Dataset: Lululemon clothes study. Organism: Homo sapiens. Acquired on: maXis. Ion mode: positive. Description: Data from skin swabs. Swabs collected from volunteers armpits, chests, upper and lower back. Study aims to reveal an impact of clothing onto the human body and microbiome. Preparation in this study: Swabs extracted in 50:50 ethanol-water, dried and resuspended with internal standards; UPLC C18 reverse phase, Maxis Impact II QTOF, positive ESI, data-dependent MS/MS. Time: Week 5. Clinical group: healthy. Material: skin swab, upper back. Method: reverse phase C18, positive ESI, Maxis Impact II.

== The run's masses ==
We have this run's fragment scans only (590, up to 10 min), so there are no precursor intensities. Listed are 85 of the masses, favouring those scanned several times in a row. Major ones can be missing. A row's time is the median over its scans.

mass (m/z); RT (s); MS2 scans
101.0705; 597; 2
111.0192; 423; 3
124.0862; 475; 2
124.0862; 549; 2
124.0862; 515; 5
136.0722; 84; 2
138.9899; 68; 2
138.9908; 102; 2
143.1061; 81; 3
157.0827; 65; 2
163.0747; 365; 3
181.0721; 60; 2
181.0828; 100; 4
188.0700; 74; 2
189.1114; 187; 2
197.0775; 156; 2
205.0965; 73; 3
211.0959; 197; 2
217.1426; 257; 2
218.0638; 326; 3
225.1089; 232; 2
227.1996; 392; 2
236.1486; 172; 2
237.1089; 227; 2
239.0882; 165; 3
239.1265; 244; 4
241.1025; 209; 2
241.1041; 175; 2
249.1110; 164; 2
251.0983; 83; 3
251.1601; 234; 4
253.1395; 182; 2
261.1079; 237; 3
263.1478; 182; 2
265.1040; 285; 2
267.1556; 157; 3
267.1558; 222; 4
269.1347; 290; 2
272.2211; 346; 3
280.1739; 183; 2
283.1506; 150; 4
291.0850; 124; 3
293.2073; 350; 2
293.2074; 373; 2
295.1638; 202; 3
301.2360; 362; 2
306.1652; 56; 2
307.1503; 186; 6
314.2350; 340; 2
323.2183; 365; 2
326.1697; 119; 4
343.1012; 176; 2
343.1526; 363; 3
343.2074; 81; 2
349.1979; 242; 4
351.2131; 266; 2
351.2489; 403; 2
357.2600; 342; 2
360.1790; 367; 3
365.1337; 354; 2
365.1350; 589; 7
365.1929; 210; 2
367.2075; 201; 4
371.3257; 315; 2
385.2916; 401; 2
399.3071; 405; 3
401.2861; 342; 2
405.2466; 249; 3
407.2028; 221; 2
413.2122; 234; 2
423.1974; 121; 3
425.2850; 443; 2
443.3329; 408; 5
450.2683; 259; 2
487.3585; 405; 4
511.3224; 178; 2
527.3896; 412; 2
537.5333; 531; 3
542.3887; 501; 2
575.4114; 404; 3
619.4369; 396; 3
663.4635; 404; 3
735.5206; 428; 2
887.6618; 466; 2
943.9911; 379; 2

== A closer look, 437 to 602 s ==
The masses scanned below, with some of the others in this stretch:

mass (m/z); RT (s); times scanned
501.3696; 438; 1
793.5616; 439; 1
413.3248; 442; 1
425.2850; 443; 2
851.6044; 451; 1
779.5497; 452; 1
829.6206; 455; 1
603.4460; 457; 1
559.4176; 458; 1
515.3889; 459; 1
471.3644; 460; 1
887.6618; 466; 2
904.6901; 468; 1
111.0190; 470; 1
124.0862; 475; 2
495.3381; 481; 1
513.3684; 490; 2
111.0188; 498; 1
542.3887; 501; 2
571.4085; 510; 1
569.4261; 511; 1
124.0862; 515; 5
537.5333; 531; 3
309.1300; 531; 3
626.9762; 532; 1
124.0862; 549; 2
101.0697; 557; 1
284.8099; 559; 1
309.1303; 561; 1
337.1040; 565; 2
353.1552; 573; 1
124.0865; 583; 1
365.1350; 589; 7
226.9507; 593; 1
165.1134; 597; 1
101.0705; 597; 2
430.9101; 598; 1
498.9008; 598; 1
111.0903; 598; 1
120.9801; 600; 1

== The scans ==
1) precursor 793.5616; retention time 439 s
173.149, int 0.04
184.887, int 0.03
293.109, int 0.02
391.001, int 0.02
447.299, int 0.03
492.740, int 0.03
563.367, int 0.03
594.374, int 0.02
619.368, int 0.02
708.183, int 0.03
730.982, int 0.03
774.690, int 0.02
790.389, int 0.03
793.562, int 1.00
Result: Ion formula C40H82NaO13+; adduct and structure open. This ion alone may not settle the call.

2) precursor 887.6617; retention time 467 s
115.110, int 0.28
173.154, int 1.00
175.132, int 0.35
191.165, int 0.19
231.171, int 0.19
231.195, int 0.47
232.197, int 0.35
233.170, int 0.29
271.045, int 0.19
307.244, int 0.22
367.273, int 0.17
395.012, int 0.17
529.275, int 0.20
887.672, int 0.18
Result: Not annotated.

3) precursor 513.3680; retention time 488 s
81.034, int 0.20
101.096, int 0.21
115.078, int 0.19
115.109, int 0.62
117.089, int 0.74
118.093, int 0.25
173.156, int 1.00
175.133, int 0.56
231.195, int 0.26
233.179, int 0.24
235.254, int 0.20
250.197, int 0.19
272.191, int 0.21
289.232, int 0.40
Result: Not annotated.

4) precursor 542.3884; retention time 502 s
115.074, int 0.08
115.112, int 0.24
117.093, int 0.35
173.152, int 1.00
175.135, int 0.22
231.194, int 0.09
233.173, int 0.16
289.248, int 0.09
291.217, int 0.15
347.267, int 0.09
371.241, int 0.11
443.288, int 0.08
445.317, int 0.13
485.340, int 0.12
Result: Small ions: 117.093 C6H13O2+.

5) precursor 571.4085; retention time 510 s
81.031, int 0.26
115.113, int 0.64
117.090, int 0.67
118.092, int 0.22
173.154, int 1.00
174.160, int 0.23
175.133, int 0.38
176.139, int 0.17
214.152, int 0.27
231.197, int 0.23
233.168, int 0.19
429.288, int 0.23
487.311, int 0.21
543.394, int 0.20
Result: Formula candidates: C34H55N2O5+ 0.12.

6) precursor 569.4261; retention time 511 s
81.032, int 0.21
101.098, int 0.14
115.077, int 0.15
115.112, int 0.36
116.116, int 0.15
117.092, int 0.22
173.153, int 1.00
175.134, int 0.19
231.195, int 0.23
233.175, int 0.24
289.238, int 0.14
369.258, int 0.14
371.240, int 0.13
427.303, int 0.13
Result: Best ion formula, uncertain: C29H61O10+. Estimated probability 0.59.
Peak formulas, by exact mass:
289.238: C16H33O4+
233.175: C12H25O4+
231.195: C13H27O3+
175.134: C9H19O3+
173.153: C10H21O2+
117.092: C6H13O2+
115.112: C7H15O+
115.077: C6H11O2+
101.098: C6H13O+
81.032: C5H5O+

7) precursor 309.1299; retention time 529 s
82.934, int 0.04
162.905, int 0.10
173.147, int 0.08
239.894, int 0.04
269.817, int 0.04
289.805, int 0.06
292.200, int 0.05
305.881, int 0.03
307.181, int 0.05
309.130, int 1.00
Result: Best ion formula, uncertain: C14H22NaO6+. This ion alone may not settle the call.

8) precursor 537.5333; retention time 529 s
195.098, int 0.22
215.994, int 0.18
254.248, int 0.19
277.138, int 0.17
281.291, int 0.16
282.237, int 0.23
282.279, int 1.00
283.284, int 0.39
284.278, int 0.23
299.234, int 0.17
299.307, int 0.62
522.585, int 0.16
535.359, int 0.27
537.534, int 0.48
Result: Ion formula C34H69N2O2+; adduct and structure open. A better scan would help confirm this.

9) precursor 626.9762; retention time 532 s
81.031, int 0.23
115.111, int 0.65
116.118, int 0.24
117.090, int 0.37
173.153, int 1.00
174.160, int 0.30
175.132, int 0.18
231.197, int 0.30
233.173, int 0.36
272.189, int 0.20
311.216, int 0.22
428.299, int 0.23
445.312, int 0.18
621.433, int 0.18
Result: Small ions: 174.160 C8H20N3O+, 116.118 C5H14N3+.

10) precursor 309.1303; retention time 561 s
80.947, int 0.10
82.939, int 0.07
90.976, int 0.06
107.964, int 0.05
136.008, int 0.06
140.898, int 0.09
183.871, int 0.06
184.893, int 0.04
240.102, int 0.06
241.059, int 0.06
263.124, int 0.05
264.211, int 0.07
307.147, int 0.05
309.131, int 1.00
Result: Best ion formula, uncertain: C14H22NaO6+. This ion alone may not settle the call.

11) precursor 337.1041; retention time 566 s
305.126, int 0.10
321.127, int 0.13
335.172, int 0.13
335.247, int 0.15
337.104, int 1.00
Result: Best ion formula, uncertain: C18H18NaO5+. This ion alone may not settle the call.

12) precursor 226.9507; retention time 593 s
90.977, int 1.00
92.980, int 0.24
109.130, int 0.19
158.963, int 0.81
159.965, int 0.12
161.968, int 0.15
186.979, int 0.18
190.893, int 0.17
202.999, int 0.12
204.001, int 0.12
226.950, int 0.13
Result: Likely salt cluster ion. Estimated probability 0.80.

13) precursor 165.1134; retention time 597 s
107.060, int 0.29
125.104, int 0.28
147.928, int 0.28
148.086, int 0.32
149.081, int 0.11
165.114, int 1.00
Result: Likely formula C8H12N4 ([M+H]+, ion C8H13N4+). Estimated probability 0.89.
Ranked candidates for C8H12N4 [M+H]+:
0.14 N'-(4-hydrazinylphenyl)ethanimidamide, CC(N)=Nc1ccc(NN)cc1
0.04 C=c1[nH]c(CN)nc1=CC=NC
0.03 2-methyl-5,6,7,8-tetrahydropyrido[2,3-d]pyrimidin-5-amine, Cc1ncc2c(n1)NCCC2N
0.79 none of these
Peak formulas, by exact mass:
165.114: C8H13N4+ (precursor)
149.081: C7H9N4+ (CH4 lost)
148.086: C8H10N3+ (NH3 lost)
107.060: C6H7N2+ (C2H6N2 lost)

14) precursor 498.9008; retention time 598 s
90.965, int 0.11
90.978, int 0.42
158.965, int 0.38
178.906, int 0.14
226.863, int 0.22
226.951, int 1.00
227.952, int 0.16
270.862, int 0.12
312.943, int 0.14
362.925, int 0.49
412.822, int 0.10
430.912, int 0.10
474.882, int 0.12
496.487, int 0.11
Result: Likely salt cluster ion. Estimated probability 0.80.

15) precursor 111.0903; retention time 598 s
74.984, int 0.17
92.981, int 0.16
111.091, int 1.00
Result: Ion formula C6H11N2+; adduct and structure open. A better scan would help confirm this.

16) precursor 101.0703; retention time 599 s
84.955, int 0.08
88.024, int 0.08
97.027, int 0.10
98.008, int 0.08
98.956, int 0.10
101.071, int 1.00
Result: Best ion formula, uncertain: C4H9N2O+.

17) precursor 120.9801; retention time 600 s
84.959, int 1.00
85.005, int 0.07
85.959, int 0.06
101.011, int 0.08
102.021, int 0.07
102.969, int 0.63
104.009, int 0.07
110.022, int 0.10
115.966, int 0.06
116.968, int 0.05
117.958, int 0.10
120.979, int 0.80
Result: Losses from the precursor: H2O to 102.969, 2 H2O to 84.959.

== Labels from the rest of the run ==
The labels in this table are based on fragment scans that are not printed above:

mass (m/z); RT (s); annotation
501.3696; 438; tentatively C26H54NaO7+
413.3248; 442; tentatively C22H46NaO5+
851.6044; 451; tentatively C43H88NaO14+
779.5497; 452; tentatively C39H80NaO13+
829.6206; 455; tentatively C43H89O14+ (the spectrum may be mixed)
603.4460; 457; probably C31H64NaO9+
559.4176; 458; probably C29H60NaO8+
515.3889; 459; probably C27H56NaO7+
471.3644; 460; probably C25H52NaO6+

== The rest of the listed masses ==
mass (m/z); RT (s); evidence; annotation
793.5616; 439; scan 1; probably C40H82NaO13+
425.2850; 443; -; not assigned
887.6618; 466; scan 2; not assigned
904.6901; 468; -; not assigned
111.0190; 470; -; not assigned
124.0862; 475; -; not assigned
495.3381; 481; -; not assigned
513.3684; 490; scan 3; not assigned
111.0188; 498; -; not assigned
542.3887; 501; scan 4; not assigned
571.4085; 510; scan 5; not assigned
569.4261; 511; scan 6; tentatively C29H61O10+
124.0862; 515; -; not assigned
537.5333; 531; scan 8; probably C34H69N2O2+
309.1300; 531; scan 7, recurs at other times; tentatively C14H22NaO6+ (perhaps background, or a peak's tail)
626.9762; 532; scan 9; not assigned
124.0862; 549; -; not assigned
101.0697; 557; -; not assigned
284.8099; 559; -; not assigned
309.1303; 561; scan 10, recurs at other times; tentatively C14H22NaO6+ (perhaps background, or a peak's tail)
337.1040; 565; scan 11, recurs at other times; tentatively C18H18NaO5+ (perhaps background, or a peak's tail)
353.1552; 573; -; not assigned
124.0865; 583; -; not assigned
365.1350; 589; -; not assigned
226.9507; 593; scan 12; probably a salt cluster ion
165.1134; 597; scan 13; probably C8H12N4 [M+H]+
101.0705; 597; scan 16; tentatively C4H9N2O+
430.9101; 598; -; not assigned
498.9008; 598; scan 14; probably a salt cluster ion
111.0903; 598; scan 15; probably C6H11N2+
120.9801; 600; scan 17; not assigned